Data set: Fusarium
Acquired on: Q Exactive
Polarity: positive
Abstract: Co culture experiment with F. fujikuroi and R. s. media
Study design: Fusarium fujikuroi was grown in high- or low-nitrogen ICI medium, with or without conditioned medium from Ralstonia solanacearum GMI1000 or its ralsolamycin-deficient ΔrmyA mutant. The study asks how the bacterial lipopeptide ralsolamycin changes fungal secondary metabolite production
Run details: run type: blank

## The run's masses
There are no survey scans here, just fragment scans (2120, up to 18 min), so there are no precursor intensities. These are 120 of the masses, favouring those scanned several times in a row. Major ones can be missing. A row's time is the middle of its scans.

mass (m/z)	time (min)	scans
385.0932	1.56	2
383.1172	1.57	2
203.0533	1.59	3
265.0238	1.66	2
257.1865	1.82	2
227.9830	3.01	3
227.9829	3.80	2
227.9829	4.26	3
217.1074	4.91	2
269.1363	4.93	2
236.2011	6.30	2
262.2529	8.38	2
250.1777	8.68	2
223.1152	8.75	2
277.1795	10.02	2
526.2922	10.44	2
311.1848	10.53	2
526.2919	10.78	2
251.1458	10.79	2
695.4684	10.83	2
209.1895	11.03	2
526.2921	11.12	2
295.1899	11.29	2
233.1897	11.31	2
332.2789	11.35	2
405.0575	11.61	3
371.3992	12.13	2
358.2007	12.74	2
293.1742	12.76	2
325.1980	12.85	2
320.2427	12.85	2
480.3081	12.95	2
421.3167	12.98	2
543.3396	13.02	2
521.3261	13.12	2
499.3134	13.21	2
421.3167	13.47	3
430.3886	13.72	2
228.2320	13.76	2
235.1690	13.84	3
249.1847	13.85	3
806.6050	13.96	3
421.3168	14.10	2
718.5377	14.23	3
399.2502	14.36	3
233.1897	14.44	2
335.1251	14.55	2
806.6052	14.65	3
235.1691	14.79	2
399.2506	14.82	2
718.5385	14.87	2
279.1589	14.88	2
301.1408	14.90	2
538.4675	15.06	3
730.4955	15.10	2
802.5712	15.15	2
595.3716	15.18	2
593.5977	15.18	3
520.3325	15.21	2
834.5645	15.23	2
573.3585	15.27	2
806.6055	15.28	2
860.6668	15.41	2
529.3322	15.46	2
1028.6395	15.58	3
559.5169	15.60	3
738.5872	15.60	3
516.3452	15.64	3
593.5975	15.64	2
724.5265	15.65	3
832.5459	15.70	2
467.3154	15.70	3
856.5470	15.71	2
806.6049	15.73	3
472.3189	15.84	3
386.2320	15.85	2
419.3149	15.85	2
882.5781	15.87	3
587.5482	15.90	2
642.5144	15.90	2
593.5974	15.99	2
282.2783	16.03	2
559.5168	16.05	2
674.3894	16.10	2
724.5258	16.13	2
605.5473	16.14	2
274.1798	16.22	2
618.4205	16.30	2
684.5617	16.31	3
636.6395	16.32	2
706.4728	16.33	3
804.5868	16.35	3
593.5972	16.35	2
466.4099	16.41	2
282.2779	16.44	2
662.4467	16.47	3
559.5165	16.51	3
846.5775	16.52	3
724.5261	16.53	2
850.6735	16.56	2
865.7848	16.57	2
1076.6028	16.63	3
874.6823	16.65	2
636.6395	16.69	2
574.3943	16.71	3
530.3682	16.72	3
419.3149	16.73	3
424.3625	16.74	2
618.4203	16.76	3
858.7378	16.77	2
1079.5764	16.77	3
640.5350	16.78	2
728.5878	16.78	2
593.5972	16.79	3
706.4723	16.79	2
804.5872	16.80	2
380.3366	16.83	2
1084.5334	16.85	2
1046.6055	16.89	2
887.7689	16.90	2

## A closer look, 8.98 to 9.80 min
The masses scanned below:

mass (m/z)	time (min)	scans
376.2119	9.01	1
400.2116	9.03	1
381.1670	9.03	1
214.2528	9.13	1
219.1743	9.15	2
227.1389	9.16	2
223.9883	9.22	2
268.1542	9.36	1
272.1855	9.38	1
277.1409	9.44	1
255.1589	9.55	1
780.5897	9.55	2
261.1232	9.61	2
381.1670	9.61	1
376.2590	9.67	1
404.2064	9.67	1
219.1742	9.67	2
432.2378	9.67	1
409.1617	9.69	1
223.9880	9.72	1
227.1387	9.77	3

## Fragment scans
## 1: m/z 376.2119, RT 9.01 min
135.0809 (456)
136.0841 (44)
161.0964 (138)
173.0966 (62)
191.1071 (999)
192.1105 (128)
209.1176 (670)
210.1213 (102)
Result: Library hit: Bisphenol A (2,3-dihydroxypropyl) glycidyl ether; C21H26O5; [M+NH4]+; CC(C)(c1ccc(OCC(O)CO)cc1)c1ccc(OCC2CO2)cc1.
Assigned peaks: m/z 209.1176 C12H17O3+; m/z 191.1071 C12H15O2+; m/z 173.0966 C12H13O+; m/z 161.0964 C11H13O+; m/z 135.0809 C9H11O+

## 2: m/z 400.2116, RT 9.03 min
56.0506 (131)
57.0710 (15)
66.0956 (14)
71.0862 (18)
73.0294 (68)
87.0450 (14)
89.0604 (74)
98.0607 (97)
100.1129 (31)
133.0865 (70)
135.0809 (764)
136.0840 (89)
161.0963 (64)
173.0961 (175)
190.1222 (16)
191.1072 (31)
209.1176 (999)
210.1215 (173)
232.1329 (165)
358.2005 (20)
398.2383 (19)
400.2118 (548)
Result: Ion formula probably C23H30NO5+. Estimated probability 0.63.
Assigned peaks: m/z 400.2118 precursor; m/z 232.1329 C14H18NO2+; m/z 209.1176 C12H17O3+; m/z 173.0961 C12H13O+; m/z 161.0963 C11H13O+; m/z 135.0809 C9H11O+; m/z 98.0607 C5H8NO+; m/z 73.0294 C3H5O2+; m/z 56.0506 C3H6N+

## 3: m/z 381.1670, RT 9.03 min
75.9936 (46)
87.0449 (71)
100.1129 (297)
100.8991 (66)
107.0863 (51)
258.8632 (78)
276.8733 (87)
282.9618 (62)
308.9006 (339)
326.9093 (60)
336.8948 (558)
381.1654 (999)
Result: Comes out with scan 1, and the two masses fit one molecule, C21H26O5, as [M+NH4]+ there and [M+Na]+ here. From this scan alone: Low-mass fragments fit 107.0863 C8H11+, 100.1129 C6H14N+, 87.0449 C4H7O2+.

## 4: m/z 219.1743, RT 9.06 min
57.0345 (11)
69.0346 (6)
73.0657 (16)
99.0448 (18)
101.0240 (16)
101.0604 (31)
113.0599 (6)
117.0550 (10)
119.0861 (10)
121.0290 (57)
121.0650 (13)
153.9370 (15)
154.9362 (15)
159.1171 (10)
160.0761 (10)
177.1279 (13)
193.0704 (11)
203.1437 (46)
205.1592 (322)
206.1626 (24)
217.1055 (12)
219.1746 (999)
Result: Ion formula probably C15H23O+. Estimated probability 0.83.
Assigned peaks: m/z 219.1746 precursor; m/z 205.1592 C14H21O+; m/z 203.1437 C14H19O+; m/z 73.0657 C4H9O+

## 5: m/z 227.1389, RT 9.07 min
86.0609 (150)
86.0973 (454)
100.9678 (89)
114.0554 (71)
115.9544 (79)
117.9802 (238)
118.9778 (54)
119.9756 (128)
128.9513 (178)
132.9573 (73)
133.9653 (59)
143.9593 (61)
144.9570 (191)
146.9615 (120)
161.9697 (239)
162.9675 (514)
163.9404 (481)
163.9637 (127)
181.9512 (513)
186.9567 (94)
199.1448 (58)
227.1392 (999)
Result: Ion C11H19N2O3+, likely [M+H]+ of C11H18N2O3; structure open. Much of the strong signal is not assigned to this ion.

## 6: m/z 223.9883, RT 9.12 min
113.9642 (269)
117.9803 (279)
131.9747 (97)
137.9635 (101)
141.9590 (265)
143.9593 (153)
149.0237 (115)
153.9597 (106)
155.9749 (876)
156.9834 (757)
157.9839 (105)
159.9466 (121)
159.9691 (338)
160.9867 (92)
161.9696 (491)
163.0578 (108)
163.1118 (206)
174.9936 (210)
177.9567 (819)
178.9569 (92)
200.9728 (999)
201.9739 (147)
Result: Likely inorganic or metal-containing ion. Estimated probability 0.80.

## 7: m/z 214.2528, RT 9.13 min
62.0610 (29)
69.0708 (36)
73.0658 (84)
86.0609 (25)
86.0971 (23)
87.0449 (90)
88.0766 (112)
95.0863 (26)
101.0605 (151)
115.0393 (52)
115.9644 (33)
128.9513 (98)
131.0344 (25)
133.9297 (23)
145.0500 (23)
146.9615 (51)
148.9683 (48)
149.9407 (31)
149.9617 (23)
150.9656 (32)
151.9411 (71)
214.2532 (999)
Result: Ion formula probably C14H32N+.

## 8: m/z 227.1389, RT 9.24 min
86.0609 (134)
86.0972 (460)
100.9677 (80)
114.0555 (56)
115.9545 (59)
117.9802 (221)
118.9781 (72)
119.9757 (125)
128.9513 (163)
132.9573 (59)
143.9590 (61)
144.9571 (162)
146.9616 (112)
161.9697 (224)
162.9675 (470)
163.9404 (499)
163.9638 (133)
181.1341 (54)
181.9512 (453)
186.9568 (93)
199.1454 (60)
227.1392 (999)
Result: Ion C11H19N2O3+, likely [M+H]+ of C11H18N2O3; structure open. Much of the strong signal is not assigned to this ion.

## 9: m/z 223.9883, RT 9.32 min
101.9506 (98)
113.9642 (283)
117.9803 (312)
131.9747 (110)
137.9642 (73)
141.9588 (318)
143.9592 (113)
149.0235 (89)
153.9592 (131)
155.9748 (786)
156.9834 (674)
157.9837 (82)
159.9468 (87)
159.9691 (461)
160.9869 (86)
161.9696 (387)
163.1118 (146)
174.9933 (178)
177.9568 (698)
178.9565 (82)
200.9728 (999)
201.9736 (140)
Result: Likely inorganic or metal-containing ion. Estimated probability 0.80.

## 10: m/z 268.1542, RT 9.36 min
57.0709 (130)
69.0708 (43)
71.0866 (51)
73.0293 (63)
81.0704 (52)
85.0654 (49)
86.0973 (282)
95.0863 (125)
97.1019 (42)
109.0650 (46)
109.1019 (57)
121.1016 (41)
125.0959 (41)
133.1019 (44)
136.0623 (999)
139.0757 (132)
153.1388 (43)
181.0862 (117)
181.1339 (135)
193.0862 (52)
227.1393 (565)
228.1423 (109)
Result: Low-mass fragments fit 136.0623 C5H6N5+, 109.1019 C8H13+, 95.0863 C7H11+, 86.0973 C5H12N+, 81.0704 C6H9+, 73.0293 C3H5O2+, 71.0866 C5H11+, 57.0709 C4H9+. Commonly read as 136.0623 (protonated adenine), 86.0973 (leucine or isoleucine immonium), though other structures fit.

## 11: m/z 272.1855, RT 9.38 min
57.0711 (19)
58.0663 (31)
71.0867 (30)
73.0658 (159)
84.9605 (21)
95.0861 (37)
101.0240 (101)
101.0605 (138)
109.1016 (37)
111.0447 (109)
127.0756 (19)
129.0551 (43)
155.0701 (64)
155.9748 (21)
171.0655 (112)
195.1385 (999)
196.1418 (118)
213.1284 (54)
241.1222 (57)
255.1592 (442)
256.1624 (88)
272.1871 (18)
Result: The ion is C14H26NO4+. Estimated probability 0.96.
Assigned peaks: m/z 272.1871 precursor; m/z 255.1592 C14H23O4+; m/z 195.1385 C12H19O2+; m/z 171.0655 C8H11O4+; m/z 155.0701 C8H11O3+; m/z 129.0551 C6H9O3+; m/z 111.0447 C6H7O2+; m/z 101.0605 C5H9O2+; m/z 101.0240 C4H5O3+; m/z 73.0658 C4H9O+

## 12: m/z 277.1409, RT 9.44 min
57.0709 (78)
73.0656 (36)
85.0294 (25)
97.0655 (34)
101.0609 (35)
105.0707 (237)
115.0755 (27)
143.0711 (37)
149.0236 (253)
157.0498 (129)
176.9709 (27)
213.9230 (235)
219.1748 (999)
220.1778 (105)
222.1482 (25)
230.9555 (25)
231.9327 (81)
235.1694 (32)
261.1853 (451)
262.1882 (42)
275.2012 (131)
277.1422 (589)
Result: The ion is C14H22NaO4+. This ion alone may not settle the call. Much of the strong signal is not assigned to this ion.

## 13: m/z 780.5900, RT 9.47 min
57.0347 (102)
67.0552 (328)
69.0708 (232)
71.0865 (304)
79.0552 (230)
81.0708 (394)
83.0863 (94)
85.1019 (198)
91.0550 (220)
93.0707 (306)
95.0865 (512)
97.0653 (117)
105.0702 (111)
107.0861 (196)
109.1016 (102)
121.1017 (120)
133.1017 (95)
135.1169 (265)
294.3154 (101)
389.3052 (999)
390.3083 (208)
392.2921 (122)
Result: The ion is C45H83NO7P+. Estimated probability 0.96. Likely class: Glycerophospholipids.
Assigned peaks: m/z 392.2921 C20H43NO4P+; m/z 389.3052 C25H41O3+; m/z 294.3154 C20H40N+; m/z 135.1169 C10H15+; m/z 133.1017 C10H13+; m/z 121.1017 C9H13+; m/z 109.1016 C8H13+; m/z 107.0861 C8H11+; m/z 105.0702 C8H9+; m/z 97.0653 C6H9O+; m/z 95.0865 C7H11+; m/z 93.0707 C7H9+; m/z 91.0550 C7H7+; m/z 85.1019 C6H13+; m/z 83.0863 C6H11+; m/z 81.0708 C6H9+; m/z 79.0552 C6H7+; m/z 71.0865 C5H11+; m/z 69.0708 C5H9+; m/z 67.0552 C5H7+; m/z 57.0347 C3H5O+

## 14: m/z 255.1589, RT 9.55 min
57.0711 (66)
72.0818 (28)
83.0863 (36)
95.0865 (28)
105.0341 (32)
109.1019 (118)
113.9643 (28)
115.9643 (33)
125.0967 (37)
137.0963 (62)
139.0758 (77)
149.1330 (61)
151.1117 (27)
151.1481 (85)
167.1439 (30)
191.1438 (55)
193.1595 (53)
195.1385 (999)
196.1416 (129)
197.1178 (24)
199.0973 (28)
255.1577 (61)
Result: Ion C14H23O4+, likely [M+H]+ of C14H22O4; structure open. Estimated probability 0.89.
Assigned peaks: m/z 255.1577 precursor; m/z 195.1385 C12H19O2+; m/z 193.1595 C13H21O+; m/z 191.1438 C13H19O+; m/z 151.1481 C11H19+; m/z 149.1330 C11H17+; m/z 139.0758 C8H11O2+; m/z 137.0963 C9H13O+; m/z 109.1019 C8H13+; m/z 57.0711 C4H9+

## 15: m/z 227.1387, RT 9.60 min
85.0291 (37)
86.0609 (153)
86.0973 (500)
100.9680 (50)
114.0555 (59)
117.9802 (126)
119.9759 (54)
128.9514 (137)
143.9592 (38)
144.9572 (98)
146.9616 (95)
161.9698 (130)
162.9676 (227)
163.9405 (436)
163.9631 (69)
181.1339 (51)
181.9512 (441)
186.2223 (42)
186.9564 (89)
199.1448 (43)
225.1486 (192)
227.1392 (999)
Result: Ion C11H19N2O3+, likely [M+H]+ of C11H18N2O3; structure open. Much of the strong signal is not assigned to this ion.

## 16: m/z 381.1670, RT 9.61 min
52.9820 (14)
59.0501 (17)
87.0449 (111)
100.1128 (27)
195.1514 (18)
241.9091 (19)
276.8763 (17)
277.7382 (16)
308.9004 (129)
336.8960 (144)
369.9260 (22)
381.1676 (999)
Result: Ion formula probably C21H26NaO5+. This ion alone may not settle the call.

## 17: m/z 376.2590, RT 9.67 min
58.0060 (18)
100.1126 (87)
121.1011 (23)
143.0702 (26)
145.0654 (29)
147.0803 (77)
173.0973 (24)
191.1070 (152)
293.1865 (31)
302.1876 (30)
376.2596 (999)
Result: Ion formula probably C21H34N3O3+. Estimated probability 0.73.
Assigned peaks: m/z 376.2596 precursor; m/z 302.1876 C17H24N3O2+; m/z 293.1865 C16H25N2O3+; m/z 191.1070 C12H15O2+; m/z 173.0973 C12H13O+; m/z 147.0803 C10H11O+; m/z 145.0654 C10H9O+; m/z 143.0702 C7H11O3+; m/z 121.1011 C9H13+; m/z 100.1126 C6H14N+

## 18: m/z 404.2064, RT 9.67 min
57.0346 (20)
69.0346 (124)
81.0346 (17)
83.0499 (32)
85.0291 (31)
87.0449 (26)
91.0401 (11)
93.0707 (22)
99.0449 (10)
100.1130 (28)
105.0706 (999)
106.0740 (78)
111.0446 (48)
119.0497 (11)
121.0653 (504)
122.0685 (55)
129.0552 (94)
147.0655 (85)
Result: Ion C22H30NO6+, likely [M+NH4]+ of C22H26O6; structure open. Estimated probability 0.98.
Structure candidates for C22H26O6 [M+NH4]+, most likely first: 0.47 Cc1ccc(C2OC3COC(c4ccc(C)cc4)OC3C(C(O)CO)O2)cc1; 0.09 Cc1ccc(C2OCC(C(O)C(O)C3COC(c4ccc(C)cc4)O3)O2)cc1; 0.04 Cc1ccccc1C1OC2COC(c3ccccc3C)OC2C(C(O)CO)O1; 0.03 Cc1ccc(C2OCC(C3OC(c4ccc(C)cc4)OC3C(O)CO)O2)cc1; 0.37 not listed
Assigned peaks: m/z 147.0655 C6H11O4+; m/z 129.0552 C6H9O3+; m/z 121.0653 C8H9O+; m/z 111.0446 C6H7O2+; m/z 105.0706 C8H9+; m/z 69.0346 C4H5O+

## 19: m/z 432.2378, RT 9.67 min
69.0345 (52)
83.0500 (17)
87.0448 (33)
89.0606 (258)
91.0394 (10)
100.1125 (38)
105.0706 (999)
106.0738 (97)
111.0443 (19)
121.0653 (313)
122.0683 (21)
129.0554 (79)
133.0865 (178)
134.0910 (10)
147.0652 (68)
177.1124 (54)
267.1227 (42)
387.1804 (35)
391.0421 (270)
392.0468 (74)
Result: Ion C24H34NO6+, likely [M+NH4]+ of C24H30O6; structure open. Estimated probability 0.72.
Structure candidates for C24H30O6 [M+NH4]+, most likely first: 0.11 Cc1ccc(C2OC3COC(c4ccc(C(C)C)cc4)OC3C(C(O)CO)O2)cc1 (in silico); 0.89 not listed
Assigned peaks: m/z 267.1227 C14H19O5+; m/z 147.0652 C6H11O4+; m/z 129.0554 C6H9O3+; m/z 121.0653 C8H9O+; m/z 105.0706 C8H9+; m/z 69.0345 C4H5O+

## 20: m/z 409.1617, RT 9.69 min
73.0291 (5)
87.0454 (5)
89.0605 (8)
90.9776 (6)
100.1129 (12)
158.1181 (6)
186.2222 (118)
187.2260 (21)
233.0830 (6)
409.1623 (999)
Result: Elutes with scan 18, and together they fit one molecule, C22H26O6, as [M+NH4]+ there and [M+Na]+ here. The ion is then C22H26NaO6+.

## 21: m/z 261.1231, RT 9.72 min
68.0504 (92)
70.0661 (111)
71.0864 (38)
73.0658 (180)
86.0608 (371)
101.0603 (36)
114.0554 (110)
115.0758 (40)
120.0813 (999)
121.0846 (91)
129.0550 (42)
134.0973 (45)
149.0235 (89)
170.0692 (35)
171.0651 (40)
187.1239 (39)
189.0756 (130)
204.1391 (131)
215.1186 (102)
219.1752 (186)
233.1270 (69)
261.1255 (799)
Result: [M+H]+ of C14H16N2O3; a weak lead is cyclo(Phe-4-Hyp), O=C1C(Cc2ccccc2)N=C(O)C2CC(O)CN12 or something close to it. Estimated probability 0.56. Likely class: Carboxylic acids and derivatives.
Structure candidates for C14H16N2O3 [M+H]+, most likely first: 0.17 cyclo(Phe-4-Hyp), O=C1C(Cc2ccccc2)N=C(O)C2CC(O)CN12; 0.07 cyclo(-L-Phe-D-6-Hyp), O=C1C(Cc2ccccc2)N=C(O)C2(O)CCCN12; 0.76 not listed
Assigned peaks: m/z 261.1255 precursor; m/z 215.1186 C13H15N2O+; m/z 149.0235 C8H5O3+; m/z 134.0973 C9H12N+; m/z 129.0550 C6H9O3+; m/z 120.0813 C8H10N+; m/z 115.0758 C6H11O2+; m/z 114.0554 C5H8NO2+; m/z 86.0608 C4H8NO+; m/z 73.0658 C4H9O+; m/z 70.0661 C4H8N+; m/z 68.0504 C4H6N+

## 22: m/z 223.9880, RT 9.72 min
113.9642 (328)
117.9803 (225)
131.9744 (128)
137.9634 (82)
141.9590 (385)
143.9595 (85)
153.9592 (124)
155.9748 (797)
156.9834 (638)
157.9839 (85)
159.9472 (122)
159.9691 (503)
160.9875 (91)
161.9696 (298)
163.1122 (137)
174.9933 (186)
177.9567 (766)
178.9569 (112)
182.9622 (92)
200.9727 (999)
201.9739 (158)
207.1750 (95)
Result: Likely inorganic or metal-containing ion. Estimated probability 0.80.

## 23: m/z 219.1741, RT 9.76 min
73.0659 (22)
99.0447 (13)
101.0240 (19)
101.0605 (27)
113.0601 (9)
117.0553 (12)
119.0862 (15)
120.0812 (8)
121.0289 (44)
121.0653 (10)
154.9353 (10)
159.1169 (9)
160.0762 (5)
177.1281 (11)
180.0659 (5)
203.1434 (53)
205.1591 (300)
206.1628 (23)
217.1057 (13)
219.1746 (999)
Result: Ion formula probably C15H23O+. Estimated probability 0.83.
Assigned peaks: m/z 219.1746 precursor; m/z 205.1591 C14H21O+; m/z 203.1434 C14H19O+; m/z 119.0862 C9H11+; m/z 73.0659 C4H9O+

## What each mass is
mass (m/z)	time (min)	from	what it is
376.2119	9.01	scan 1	putatively Bisphenol A (2,3-dihydroxypropyl) glycidyl ether, C21H26O5 [M+NH4]+, usually a lab contaminant
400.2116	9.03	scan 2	tentatively C23H30NO5+
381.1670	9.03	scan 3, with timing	probably [M+Na]+ of the molecule that gives 376.2119 (C21H26O5), usually a lab contaminant
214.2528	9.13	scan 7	tentatively C14H32N+
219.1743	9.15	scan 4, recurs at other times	tentatively C15H23O+ (perhaps background, or a peak's tail)
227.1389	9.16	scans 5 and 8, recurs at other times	probably C11H18N2O3 [M+H]+ (the spectrum may be mixed) (perhaps background, or a peak's tail)
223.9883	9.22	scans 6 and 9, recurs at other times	probably an inorganic or metal-containing ion (perhaps background, or a peak's tail)
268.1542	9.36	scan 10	unassigned
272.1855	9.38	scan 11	C14H26NO4+
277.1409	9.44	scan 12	probably C14H22NaO4+ (the spectrum may be mixed)
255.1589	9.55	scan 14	probably C14H22O4 [M+H]+
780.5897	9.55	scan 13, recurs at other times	C45H83NO7P+ (perhaps background, or a peak's tail)
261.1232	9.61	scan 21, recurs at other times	tentatively cyclo(Phe-4-Hyp) or an isomer, C14H16N2O3 [M+H]+ (perhaps background, or a peak's tail)
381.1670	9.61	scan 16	tentatively C21H26NaO5+
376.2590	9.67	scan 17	tentatively C21H34N3O3+
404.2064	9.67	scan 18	probably C22H26O6 [M+NH4]+
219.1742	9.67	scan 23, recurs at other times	tentatively C15H23O+ (perhaps background, or a peak's tail)
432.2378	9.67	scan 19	probably C24H30O6 [M+NH4]+
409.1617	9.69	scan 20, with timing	probably [M+Na]+ of the molecule that gives 404.2064 (C22H26O6)
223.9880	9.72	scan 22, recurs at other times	probably an inorganic or metal-containing ion (perhaps background, or a peak's tail)
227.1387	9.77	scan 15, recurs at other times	probably C11H18N2O3 [M+H]+ (the spectrum may be mixed) (perhaps background, or a peak's tail)

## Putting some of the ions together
- At 9.01 min, 2 masses probably come from one molecule, putatively Bisphenol A (2,3-dihydroxypropyl) glycidyl ether (C21H26O5), usually a lab contaminant: 376.2119 [M+NH4]+ and 381.1670 [M+Na]+.
- At 9.67 min, 2 masses probably come from one molecule, C22H26O6: 404.2064 [M+NH4]+ and 409.1617 [M+Na]+.